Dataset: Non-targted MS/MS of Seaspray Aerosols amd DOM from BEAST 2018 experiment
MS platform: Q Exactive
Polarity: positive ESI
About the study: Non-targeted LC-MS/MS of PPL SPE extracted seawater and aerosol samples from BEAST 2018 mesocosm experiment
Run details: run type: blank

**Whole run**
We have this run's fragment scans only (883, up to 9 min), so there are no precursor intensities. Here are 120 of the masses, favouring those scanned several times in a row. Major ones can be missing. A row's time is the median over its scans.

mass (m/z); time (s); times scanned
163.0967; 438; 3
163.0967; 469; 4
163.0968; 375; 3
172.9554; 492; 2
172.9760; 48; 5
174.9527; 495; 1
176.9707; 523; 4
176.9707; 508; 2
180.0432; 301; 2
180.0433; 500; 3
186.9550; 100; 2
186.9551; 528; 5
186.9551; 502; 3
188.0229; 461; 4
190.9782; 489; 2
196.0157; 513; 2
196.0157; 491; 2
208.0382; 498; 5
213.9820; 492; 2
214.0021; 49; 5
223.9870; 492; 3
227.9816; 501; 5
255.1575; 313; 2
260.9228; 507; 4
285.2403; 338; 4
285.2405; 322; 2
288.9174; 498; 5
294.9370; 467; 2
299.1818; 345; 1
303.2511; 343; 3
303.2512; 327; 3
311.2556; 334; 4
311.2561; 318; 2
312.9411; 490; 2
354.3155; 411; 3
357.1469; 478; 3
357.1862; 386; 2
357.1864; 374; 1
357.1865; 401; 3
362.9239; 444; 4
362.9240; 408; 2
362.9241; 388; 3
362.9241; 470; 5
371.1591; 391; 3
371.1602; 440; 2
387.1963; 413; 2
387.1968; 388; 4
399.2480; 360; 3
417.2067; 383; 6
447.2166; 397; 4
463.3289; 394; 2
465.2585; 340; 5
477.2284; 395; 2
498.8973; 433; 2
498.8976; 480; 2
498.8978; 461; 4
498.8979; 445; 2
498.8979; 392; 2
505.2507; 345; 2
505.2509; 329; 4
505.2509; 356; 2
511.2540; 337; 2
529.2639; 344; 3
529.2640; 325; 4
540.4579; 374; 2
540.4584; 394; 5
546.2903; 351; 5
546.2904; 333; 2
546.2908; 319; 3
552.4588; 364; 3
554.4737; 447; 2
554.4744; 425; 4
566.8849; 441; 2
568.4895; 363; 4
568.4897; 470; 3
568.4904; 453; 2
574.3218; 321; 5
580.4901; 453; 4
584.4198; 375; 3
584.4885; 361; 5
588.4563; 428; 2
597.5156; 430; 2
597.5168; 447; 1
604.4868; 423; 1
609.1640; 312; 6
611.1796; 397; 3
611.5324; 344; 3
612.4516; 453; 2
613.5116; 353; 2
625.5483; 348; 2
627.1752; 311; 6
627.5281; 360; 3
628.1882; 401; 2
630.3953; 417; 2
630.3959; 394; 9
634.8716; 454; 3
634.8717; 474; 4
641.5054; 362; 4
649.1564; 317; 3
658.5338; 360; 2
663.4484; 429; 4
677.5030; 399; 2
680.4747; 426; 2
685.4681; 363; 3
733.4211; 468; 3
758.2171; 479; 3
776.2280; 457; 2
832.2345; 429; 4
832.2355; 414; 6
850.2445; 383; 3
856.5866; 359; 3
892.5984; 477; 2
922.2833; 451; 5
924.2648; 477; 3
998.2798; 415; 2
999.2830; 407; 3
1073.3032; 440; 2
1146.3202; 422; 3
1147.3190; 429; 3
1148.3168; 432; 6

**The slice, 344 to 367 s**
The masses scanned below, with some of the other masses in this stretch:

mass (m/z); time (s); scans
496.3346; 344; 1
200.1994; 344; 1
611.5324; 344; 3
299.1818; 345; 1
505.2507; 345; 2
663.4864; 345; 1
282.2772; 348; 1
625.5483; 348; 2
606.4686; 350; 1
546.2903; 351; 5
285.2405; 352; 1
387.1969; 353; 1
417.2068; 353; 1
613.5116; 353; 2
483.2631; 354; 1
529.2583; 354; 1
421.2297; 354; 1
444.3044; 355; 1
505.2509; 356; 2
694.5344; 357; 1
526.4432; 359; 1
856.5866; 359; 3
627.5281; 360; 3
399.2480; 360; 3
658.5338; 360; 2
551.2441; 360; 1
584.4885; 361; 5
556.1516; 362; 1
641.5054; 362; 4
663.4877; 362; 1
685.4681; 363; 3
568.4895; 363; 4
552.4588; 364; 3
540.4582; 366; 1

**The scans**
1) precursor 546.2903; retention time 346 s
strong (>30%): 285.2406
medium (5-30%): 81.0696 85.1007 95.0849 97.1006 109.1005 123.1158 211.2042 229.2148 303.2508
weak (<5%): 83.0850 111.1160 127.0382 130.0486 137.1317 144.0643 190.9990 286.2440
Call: Tentatively the lipid SQMG 14:0 (C23H44O11S, [M+NH4]+).
Assigned peaks:
- 303.2508 C17H35O4+
- 285.2406 C17H33O3+
- 229.2148 C14H29O2+
- 211.2042 C14H27O+
- 123.1158 C9H15+
- 111.1160 C8H15+
- 109.1005 C8H13+
- 97.1006 C7H13+
- 95.0849 C7H11+
- 85.1007 C6H13+
- 83.0850 C6H11+
- 81.0696 C6H9+

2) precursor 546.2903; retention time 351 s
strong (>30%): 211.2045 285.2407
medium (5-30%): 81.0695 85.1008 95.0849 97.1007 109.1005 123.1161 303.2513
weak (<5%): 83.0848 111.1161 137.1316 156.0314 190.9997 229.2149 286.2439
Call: Tentatively the lipid SQMG 14:0 (C23H44O11S, [M+NH4]+).
Assigned peaks:
- 303.2513 C17H35O4+
- 285.2407 C17H33O3+
- 229.2149 C14H29O2+
- 211.2045 C14H27O+
- 123.1161 C9H15+
- 111.1161 C8H15+
- 109.1005 C8H13+
- 97.1007 C7H13+
- 95.0849 C7H11+
- 85.1008 C6H13+
- 81.0695 C6H9+

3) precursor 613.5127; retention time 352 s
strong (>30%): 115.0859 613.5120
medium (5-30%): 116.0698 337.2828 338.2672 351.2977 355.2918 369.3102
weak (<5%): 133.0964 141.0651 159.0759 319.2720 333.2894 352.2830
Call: Likely formula C35H68N2O6 ([M+H]+, ion C35H69N2O6+). Likely class: Carboxylic acids and derivatives.
Chance of each structure for C35H68N2O6 [M+H]+:
- CC(C)CCCCCCCCCC(O)CC(=O)OC(CCCCCCCCCC(C)C)CC(=O)NC(CCCN)C(=O)O (in silico) 0.14
- not listed 0.86
Assigned peaks:
- 613.5120 precursor
- 369.3102 C21H41N2O3+
- 355.2918 C20H39N2O3+
- 351.2977 C21H39N2O2+
- 338.2672 C20H36NO3+
- 337.2828 C20H37N2O2+
- 116.0698 C5H10NO2+
- 115.0859 C5H11N2O+

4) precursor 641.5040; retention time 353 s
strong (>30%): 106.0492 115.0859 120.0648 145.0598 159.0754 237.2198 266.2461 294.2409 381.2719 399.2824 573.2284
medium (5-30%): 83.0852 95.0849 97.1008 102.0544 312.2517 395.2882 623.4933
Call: Composition C36H69N2O7+; not identified further.
Assigned peaks:
- 623.4933 C36H67N2O6+ loss of H2O
- 399.2824 C21H39N2O5+
- 395.2882 C22H39N2O4+
- 381.2719 C21H37N2O4+
- 312.2517 C18H34NO3+
- 294.2409 C18H32NO2+
- 266.2461 C17H32NO+
- 237.2198 C16H29O+
- 159.0754 C6H11N2O3+
- 145.0598 C5H9N2O3+
- 120.0648 C4H10NO3+
- 115.0859 C5H11N2O+
- 106.0492 C3H8NO3+
- 102.0544 C4H8NO2+
- 97.1008 C7H13+
- 95.0849 C7H11+
- 83.0852 C6H11+

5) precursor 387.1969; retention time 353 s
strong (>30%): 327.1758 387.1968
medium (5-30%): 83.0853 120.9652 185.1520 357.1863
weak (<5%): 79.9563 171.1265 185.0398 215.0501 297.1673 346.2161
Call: Ion formula probably C17H32NaO8+.
Assigned peaks:
- 387.1968 precursor
- 357.1863 C16H30NaO7+ loss of CH2O
- 327.1758 C15H28NaO6+ loss of C2H4O2
- 297.1673 C16H25O5+
- 215.0501 C7H12NaO6+
- 185.1520 C11H21O2+
- 185.0398 C6H10NaO5+
- 83.0853 C6H11+

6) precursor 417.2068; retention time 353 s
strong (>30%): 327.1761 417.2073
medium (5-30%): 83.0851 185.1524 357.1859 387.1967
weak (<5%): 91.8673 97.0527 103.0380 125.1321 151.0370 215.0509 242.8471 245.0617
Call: Likely formula C18H34O9 ([M+Na]+, ion C18H34NaO9+). This ion alone may not settle the call.
Assigned peaks:
- 417.2073 precursor
- 387.1967 C17H32NaO8+ loss of CH2O
- 357.1859 C16H30NaO7+ loss of C2H4O2
- 327.1761 C15H28NaO6+ loss of C3H6O3
- 245.0617 C8H14NaO7+
- 215.0509 C7H12NaO6+
- 185.1524 C11H21O2+
- 125.1321 C9H17+
- 103.0380 C4H7O3+
- 83.0851 C6H11+

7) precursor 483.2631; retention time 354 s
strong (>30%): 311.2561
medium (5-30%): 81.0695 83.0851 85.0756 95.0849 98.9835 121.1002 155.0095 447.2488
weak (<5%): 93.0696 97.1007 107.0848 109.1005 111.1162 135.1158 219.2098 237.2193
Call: Unknown.

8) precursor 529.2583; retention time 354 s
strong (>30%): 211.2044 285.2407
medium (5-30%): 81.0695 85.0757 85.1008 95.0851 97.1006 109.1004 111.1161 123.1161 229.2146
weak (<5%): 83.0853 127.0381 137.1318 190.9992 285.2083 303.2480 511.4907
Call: Unknown.

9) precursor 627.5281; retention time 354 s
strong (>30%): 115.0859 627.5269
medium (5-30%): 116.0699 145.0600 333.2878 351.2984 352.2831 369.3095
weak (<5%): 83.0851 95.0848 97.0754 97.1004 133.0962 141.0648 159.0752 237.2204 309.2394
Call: Likely formula C36H70N2O6 ([M+H]+, ion C36H71N2O6+).
Assigned peaks:
- 627.5269 precursor
- 369.3095 C21H41N2O3+
- 352.2831 C21H38NO3+
- 351.2984 C21H39N2O2+
- 333.2878 C21H37N2O+
- 237.2204 C16H29O+
- 145.0600 C5H9N2O3+
- 116.0699 C5H10NO2+
- 115.0859 C5H11N2O+

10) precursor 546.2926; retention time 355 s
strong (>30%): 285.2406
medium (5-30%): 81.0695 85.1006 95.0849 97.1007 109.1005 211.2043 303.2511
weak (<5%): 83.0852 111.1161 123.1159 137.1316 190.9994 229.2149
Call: Tentatively the lipid SQMG 14:0 (C23H44O11S, [M+NH4]+).
Assigned peaks:
- 303.2511 C17H35O4+
- 285.2406 C17H33O3+
- 229.2149 C14H29O2+
- 211.2043 C14H27O+
- 123.1159 C9H15+
- 111.1161 C8H15+
- 109.1005 C8H13+
- 97.1007 C7H13+
- 95.0849 C7H11+
- 85.1006 C6H13+
- 81.0695 C6H9+

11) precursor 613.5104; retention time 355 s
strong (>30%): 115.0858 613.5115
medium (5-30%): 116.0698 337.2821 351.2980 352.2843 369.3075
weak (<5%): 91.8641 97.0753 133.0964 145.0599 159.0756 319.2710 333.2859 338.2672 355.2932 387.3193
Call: Likely formula C35H68N2O6 ([M+H]+, ion C35H69N2O6+). Likely class: Carboxylic acids and derivatives. A better scan would help confirm this.
Chance of each structure for C35H68N2O6 [M+H]+:
- CC(C)CCCCCCCCCC(O)CC(=O)OC(CCCCCCCCCC(C)C)CC(=O)NC(CCCN)C(=O)O (in silico) 0.12
- not listed 0.88
Assigned peaks:
- 613.5115 precursor
- 369.3075 C21H41N2O3+
- 355.2932 C20H39N2O3+
- 352.2843 C21H38NO3+
- 351.2980 C21H39N2O2+
- 338.2672 C20H36NO3+
- 337.2821 C20H37N2O2+
- 116.0698 C5H10NO2+
- 115.0858 C5H11N2O+

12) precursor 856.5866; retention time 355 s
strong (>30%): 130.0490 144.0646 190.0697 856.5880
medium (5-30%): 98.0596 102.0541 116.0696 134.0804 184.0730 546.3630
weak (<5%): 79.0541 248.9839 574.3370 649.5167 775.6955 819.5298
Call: Unknown.

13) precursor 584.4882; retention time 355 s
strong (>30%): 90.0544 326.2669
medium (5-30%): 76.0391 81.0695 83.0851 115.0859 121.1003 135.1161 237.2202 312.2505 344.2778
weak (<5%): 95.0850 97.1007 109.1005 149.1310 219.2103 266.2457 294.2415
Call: Ion formula probably C34H66NO6+.
Assigned peaks:
- 344.2778 C19H38NO4+
- 326.2669 C19H36NO3+
- 312.2505 C18H34NO3+
- 266.2457 C17H32NO+
- 237.2202 C16H29O+
- 219.2103 C16H27+
- 135.1161 C10H15+
- 121.1003 C9H13+
- 97.1007 C7H13+
- 95.0850 C7H11+
- 90.0544 C3H8NO2+
- 83.0851 C6H11+
- 81.0695 C6H9+
- 76.0391 C2H6NO2+

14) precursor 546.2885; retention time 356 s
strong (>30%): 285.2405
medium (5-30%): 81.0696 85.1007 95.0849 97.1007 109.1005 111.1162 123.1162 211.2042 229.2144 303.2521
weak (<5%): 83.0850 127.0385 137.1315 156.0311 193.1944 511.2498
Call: Tentatively the lipid SQMG 14:0 (C23H44O11S, [M+NH4]+).
Assigned peaks:
- 303.2521 C17H35O4+
- 285.2405 C17H33O3+
- 229.2144 C14H29O2+
- 211.2042 C14H27O+
- 123.1162 C9H15+
- 111.1162 C8H15+
- 109.1005 C8H13+
- 97.1007 C7H13+
- 95.0849 C7H11+
- 85.1007 C6H13+
- 83.0850 C6H11+
- 81.0696 C6H9+

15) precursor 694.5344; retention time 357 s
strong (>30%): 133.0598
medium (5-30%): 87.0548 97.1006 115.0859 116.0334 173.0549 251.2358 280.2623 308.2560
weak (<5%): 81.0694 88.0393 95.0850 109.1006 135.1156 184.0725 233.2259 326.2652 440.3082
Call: Unassigned.

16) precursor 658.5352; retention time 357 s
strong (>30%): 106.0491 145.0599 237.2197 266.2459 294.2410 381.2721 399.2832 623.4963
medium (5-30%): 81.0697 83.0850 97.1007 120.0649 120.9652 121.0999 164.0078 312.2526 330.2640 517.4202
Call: [M+NH4]+ of C36H68N2O7; a weak lead is CCCCCCCCCCCCCCCCCCC(=O)OC(CCCCC)CCCCCC(=O)NCC(=O)NC(CO)C(=O)O or something close to it.
Assigned peaks:
- 623.4963 C36H67N2O6+ loss of H2O + NH3
- 399.2832 C21H39N2O5+
- 330.2640 C21H34N2O+•
- 312.2526 C18H34NO3+
- 294.2410 C18H32NO2+
- 266.2459 C17H32NO+
- 237.2197 C16H29O+
- 145.0599 C5H9N2O3+
- 121.0999 C9H13+
- 120.0649 C4H10NO3+
- 106.0491 C3H8NO3+
- 97.1007 C7H13+
- 83.0850 C6H11+
- 81.0697 C6H9+

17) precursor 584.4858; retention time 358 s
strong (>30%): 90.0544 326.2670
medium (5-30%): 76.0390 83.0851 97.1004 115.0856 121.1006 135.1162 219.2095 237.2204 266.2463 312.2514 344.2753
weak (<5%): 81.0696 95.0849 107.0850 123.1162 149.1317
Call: Ion formula probably C34H66NO6+. Likely class: Carboxylic acids and derivatives.
Assigned peaks:
- 326.2670 C19H36NO3+
- 312.2514 C18H34NO3+
- 266.2463 C17H32NO+
- 237.2204 C16H29O+
- 219.2095 C16H27+
- 135.1162 C10H15+
- 121.1006 C9H13+
- 97.1004 C7H13+
- 95.0849 C7H11+
- 90.0544 C3H8NO2+
- 83.0851 C6H11+
- 81.0696 C6H9+
- 76.0390 C2H6NO2+

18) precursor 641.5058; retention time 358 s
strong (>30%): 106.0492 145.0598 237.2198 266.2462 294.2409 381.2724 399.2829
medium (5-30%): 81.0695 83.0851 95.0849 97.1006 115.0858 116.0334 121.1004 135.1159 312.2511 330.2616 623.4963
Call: Comes out with scan 16, and the two masses fit one molecule, C36H68N2O7, as [M+NH4]+ there and [M+H]+ here. The ion is then C36H69N2O7+.
Chance of each structure for C36H68N2O7 [M+H]+:
- CC(C)CCCCCCCCCCCC(=O)OC(CCCCCCCCCCC(C)C)CC(=O)NCC(=O)NC(CO)C(=O)O 0.10
- Topostin D (D640), CCCCCCCCCCCCCC(CC(=O)NCC(=O)NC(CO)C(=O)O)OC(=O)CCCCCCCCCCCC(C)C 0.08
- not listed 0.82
Assigned peaks:
- 623.4963 C36H67N2O6+ loss of H2O
- 399.2829 C21H39N2O5+
- 381.2724 C21H37N2O4+
- 330.2616 C18H36NO4+
- 312.2511 C18H34NO3+
- 294.2409 C18H32NO2+
- 266.2462 C17H32NO+
- 237.2198 C16H29O+
- 145.0598 C5H9N2O3+
- 135.1159 C10H15+
- 121.1004 C9H13+
- 116.0334 C4H6NO3+
- 115.0858 C5H11N2O+
- 106.0492 C3H8NO3+
- 97.1006 C7H13+
- 95.0849 C7H11+
- 83.0851 C6H11+
- 81.0695 C6H9+

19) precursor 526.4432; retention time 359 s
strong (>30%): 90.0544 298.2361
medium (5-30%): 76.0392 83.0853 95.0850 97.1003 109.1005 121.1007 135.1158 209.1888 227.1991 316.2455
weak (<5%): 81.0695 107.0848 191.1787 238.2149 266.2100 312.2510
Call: Composition C31H60NO5+; not identified further.
Assigned peaks:
- 316.2455 C17H34NO4+
- 312.2510 C18H34NO3+
- 298.2361 C17H32NO3+
- 238.2149 C15H28NO+
- 227.1991 C14H27O2+
- 209.1888 C14H25O+
- 191.1787 C14H23+
- 135.1158 C10H15+
- 121.1007 C9H13+
- 109.1005 C8H13+
- 97.1003 C7H13+
- 95.0850 C7H11+
- 90.0544 C3H8NO2+
- 83.0853 C6H11+
- 81.0695 C6H9+
- 76.0392 C2H6NO2+

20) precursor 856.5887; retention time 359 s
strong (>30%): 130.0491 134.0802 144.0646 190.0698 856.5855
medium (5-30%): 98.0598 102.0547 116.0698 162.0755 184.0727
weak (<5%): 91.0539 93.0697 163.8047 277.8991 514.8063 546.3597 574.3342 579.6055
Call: No annotation.

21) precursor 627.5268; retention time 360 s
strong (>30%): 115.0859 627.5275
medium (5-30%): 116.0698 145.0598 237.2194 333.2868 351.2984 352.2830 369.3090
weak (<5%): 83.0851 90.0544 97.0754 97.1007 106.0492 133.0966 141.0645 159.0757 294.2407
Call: Likely formula C36H70N2O6 ([M+H]+, ion C36H71N2O6+).
Assigned peaks:
- 627.5275 precursor
- 369.3090 C21H41N2O3+
- 352.2830 C21H38NO3+
- 351.2984 C21H39N2O2+
- 333.2868 C21H37N2O+
- 237.2194 C16H29O+
- 145.0598 C5H9N2O3+
- 116.0698 C5H10NO2+
- 115.0859 C5H11N2O+

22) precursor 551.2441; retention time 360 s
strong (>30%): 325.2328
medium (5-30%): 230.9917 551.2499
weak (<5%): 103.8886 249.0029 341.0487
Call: [M+Na]+ of SQMG 14:0, C23H44O11S.
Assigned peaks:
- 551.2499 precursor
- 341.0487 C9H18NaO10S+
- 325.2328 C17H34NaO4+

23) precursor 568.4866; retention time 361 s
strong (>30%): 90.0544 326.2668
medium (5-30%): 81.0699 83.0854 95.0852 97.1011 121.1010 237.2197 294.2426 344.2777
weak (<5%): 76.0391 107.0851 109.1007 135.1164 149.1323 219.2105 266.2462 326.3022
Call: Likely formula C34H65NO5 ([M+H]+, ion C34H66NO5+).
Chance of each structure for C34H65NO5 [M+H]+:
- COC(=O)CNC(=O)CC(CCCCCCCCCCC(C)C)OC(=O)CCCCCCCCCCCC(C)C (in silico) 0.08
- CCCCCCCCCCCCCC(CC(=O)NCC(=O)OC)OC(=O)CCCCCCCCCCCC(C)C (in silico) 0.07
- not listed 0.85
Assigned peaks:
- 344.2777 C19H38NO4+
- 326.2668 C19H36NO3+
- 266.2462 C17H32NO+
- 237.2197 C16H29O+
- 135.1164 C10H15+
- 121.1010 C9H13+
- 97.1011 C7H13+
- 95.0852 C7H11+
- 90.0544 C3H8NO2+
- 83.0854 C6H11+
- 81.0699 C6H9+

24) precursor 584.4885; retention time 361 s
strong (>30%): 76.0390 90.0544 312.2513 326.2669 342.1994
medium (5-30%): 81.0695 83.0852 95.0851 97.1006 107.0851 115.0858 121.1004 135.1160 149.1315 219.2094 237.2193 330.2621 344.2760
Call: Ion formula probably C34H66NO6+. A better scan would help confirm this.
Assigned peaks:
- 344.2760 C19H38NO4+
- 330.2621 C18H36NO4+
- 326.2669 C19H36NO3+
- 312.2513 C18H34NO3+
- 237.2193 C16H29O+
- 219.2094 C16H27+
- 149.1315 C11H17+
- 135.1160 C10H15+
- 121.1004 C9H13+
- 107.0851 C8H11+
- 97.1006 C7H13+
- 95.0851 C7H11+
- 90.0544 C3H8NO2+
- 83.0852 C6H11+
- 81.0695 C6H9+
- 76.0390 C2H6NO2+

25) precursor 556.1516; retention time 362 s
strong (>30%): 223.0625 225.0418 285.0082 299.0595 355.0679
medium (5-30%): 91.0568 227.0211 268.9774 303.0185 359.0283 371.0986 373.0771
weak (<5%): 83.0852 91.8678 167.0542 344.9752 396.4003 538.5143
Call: Reads as siloxane background ion.

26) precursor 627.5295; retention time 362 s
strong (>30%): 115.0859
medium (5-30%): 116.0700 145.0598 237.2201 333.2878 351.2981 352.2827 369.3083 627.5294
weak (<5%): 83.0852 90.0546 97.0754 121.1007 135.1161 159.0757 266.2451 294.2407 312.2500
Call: Likely formula C36H70N2O6 ([M+H]+, ion C36H71N2O6+). Likely class: Carboxylic acids and derivatives.
Assigned peaks:
- 627.5294 precursor
- 369.3083 C21H41N2O3+
- 352.2827 C21H38NO3+
- 351.2981 C21H39N2O2+
- 333.2878 C21H37N2O+
- 237.2201 C16H29O+
- 145.0598 C5H9N2O3+
- 116.0700 C5H10NO2+
- 115.0859 C5H11N2O+

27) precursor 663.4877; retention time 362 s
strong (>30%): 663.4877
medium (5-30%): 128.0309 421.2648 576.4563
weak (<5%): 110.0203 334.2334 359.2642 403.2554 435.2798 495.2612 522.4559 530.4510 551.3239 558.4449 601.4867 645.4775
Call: Appears at about the same time as scan 16, and together they fit one molecule, C36H68N2O7, as [M+NH4]+ there and [M+Na]+ here. Going by this scan only: [M+Na]+ of C36H68N2O7; a weak lead is Topostin D (D640), CCCCCCCCCCCCCC(CC(=O)NCC(=O)NC(CO)C(=O)O)OC(=O)CCCCCCCCCCCC(C)C or something close to it. Likely class: Carboxylic acids and derivatives.
Assigned peaks:
- 663.4877 precursor
- 645.4775 C36H66N2NaO6+ loss of H2O
- 601.4867 C35H66N2NaO4+ loss of CH2O3
- 435.2798 C22H40N2NaO5+
- 421.2648 C21H38N2NaO5+
- 403.2554 C21H36N2NaO4+
- 334.2334 C18H33NNaO3+
- 128.0309 C3H7NNaO3+
- 110.0203 C3H5NNaO2+

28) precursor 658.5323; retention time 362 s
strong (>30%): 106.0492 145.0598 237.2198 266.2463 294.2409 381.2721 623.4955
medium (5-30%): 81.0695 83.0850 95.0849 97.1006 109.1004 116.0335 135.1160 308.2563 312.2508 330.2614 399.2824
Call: [M+NH4]+ of C36H68N2O7; a weak lead is CCCCCCCCCCCCCCCCCCC(=O)OC(CCCCC)CCCCCC(=O)NCC(=O)NC(CO)C(=O)O or something close to it. Likely class: Carboxylic acids and derivatives.
Assigned peaks:
- 623.4955 C36H67N2O6+ loss of H2O + NH3
- 399.2824 C21H39N2O5+
- 330.2614 C18H36NO4+
- 312.2508 C18H34NO3+
- 308.2563 C19H34NO2+
- 294.2409 C18H32NO2+
- 266.2463 C17H32NO+
- 237.2198 C16H29O+
- 145.0598 C5H9N2O3+
- 135.1160 C10H15+
- 116.0335 C4H6NO3+
- 109.1004 C8H13+
- 106.0492 C3H8NO3+
- 97.1006 C7H13+
- 95.0849 C7H11+
- 83.0850 C6H11+
- 81.0695 C6H9+

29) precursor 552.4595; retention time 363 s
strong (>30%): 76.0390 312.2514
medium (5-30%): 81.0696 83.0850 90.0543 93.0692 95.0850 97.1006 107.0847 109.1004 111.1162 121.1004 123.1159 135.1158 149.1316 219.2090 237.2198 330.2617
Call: [M+H]+ of C33H61NO5; a weak lead is CC(C)CCCCCCCC=CCCC(=O)OC(CCCCCCCCCCC(C)C)CC(=O)NCC(=O)O or something close to it. Likely class: Carboxylic acids and derivatives.
Chance of each structure for C33H61NO5 [M+H]+:
- CC(C)CCCCCCCC=CCCC(=O)OC(CCCCCCCCCCC(C)C)CC(=O)NCC(=O)O 0.21
- 2-[8-[(Z)-pentadec-9-enoyl]oxyhexadecanoylamino]acetic acid, CCCCCC=CCCCCCCCC(=O)OC(CCCCCCCC)CCCCCCC(=O)NCC(=O)O 0.07
- not listed 0.72
Assigned peaks:
- 330.2617 C18H36NO4+
- 312.2514 C18H34NO3+
- 237.2198 C16H29O+
- 219.2090 C16H27+
- 149.1316 C11H17+
- 135.1158 C10H15+
- 123.1159 C9H15+
- 121.1004 C9H13+
- 111.1162 C8H15+
- 109.1004 C8H13+
- 107.0847 C8H11+
- 97.1006 C7H13+
- 95.0850 C7H11+
- 93.0692 C7H9+
- 90.0543 C3H8NO2+
- 83.0850 C6H11+
- 81.0696 C6H9+
- 76.0390 C2H6NO2+

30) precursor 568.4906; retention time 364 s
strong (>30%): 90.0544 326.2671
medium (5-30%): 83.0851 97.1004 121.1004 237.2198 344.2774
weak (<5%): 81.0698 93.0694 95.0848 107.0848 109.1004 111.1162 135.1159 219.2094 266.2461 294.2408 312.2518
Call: Likely formula C34H65NO5 ([M+H]+, ion C34H66NO5+). Likely class: Carboxylic acids and derivatives.
Chance of each structure for C34H65NO5 [M+H]+:
- COC(=O)CNC(=O)CC(CCCCCCCCCCC(C)C)OC(=O)CCCCCCCCCCCC(C)C (in silico) 0.08
- CCCCCCCCCCCCCC(CC(=O)NCC(=O)OC)OC(=O)CCCCCCCCCCCC(C)C (in silico) 0.07
- not listed 0.85
Assigned peaks:
- 344.2774 C19H38NO4+
- 326.2671 C19H36NO3+
- 266.2461 C17H32NO+
- 237.2198 C16H29O+
- 135.1159 C10H15+
- 121.1004 C9H13+
- 97.1004 C7H13+
- 90.0544 C3H8NO2+
- 83.0851 C6H11+
- 81.0698 C6H9+

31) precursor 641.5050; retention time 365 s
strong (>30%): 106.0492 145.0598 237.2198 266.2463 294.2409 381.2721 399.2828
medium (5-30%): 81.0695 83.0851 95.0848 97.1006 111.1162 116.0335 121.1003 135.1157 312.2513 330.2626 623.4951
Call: Comes out with scan 16, and the two masses fit one molecule, C36H68N2O7, as [M+NH4]+ there and [M+H]+ here. That would make the ion C36H69N2O7+.
Chance of each structure for C36H68N2O7 [M+H]+:
- CC(C)CCCCCCCCCCCC(=O)OC(CCCCCCCCCCC(C)C)CC(=O)NCC(=O)NC(CO)C(=O)O 0.10
- Topostin D (D640), CCCCCCCCCCCCCC(CC(=O)NCC(=O)NC(CO)C(=O)O)OC(=O)CCCCCCCCCCCC(C)C 0.08
- not listed 0.82
Assigned peaks:
- 623.4951 C36H67N2O6+ loss of H2O
- 399.2828 C21H39N2O5+
- 381.2721 C21H37N2O4+
- 330.2626 C18H36NO4+
- 312.2513 C18H34NO3+
- 294.2409 C18H32NO2+
- 266.2463 C17H32NO+
- 237.2198 C16H29O+
- 145.0598 C5H9N2O3+
- 135.1157 C10H15+
- 121.1003 C9H13+
- 116.0335 C4H6NO3+
- 111.1162 C8H15+
- 106.0492 C3H8NO3+
- 97.1006 C7H13+
- 95.0848 C7H11+
- 83.0851 C6H11+
- 81.0695 C6H9+

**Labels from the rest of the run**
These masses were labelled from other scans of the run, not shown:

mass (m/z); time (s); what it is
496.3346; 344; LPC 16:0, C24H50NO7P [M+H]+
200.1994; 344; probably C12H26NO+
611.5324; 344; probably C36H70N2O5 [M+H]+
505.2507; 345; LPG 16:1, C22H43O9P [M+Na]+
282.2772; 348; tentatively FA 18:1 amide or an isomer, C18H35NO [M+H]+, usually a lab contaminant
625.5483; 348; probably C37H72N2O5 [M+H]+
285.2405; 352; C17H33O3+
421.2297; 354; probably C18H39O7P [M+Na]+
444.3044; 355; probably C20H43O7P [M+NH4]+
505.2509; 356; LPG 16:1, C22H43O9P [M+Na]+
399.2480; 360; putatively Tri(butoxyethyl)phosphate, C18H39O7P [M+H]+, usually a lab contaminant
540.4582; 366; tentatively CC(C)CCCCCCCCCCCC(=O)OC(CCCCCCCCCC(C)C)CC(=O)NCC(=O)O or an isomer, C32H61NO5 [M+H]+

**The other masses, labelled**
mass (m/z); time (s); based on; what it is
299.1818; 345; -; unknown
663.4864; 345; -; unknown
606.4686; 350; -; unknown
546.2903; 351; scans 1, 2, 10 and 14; tentatively SQMG 14:0, C23H44O11S [M+NH4]+
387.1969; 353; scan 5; tentatively C17H32NaO8+
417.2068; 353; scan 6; probably C18H34O9 [M+Na]+
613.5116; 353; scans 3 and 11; probably C35H68N2O6 [M+H]+
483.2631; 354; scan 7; unknown
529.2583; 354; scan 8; unknown
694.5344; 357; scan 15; unknown
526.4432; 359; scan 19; C31H60NO5+
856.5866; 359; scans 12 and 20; unknown
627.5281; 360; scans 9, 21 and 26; probably C36H70N2O6 [M+H]+
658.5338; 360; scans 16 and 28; tentatively CCCCCCCCCCCCCCCCCCC(=O)OC(CCCCC)CCCCCC(=O)NCC(=O)NC(CO)C(=O)O or an isomer, C36H68N2O7 [M+NH4]+
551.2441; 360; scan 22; SQMG 14:0, C23H44O11S [M+Na]+
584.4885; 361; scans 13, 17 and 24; tentatively C34H66NO6+
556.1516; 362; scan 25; probably a siloxane background ion
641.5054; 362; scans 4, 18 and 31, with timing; probably [M+H]+ of the molecule that gives 658.5338 (C36H68N2O7)
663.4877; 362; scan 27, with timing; tentatively Topostin D (D640) or an isomer, C36H68N2O7 [M+Na]+, though it may just be [M+Na]+ of the molecule that gives 658.5338 (C36H68N2O7)
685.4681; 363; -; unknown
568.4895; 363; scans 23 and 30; probably C34H65NO5 [M+H]+
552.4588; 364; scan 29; tentatively CC(C)CCCCCCCC=CCCC(=O)OC(CCCCCCCCCCC(C)C)CC(=O)NCC(=O)O or an isomer, C33H61NO5 [M+H]+

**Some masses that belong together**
- At 360 s, 2 masses probably come from one molecule, tentatively CCCCCCCCCCCCCCCCCCC(=O)OC(CCCCC)CCCCCC(=O)NCC(=O)NC(CO)C(=O)O or an isomer (C36H68N2O7): 658.5338 [M+NH4]+ and 641.5054 [M+H]+.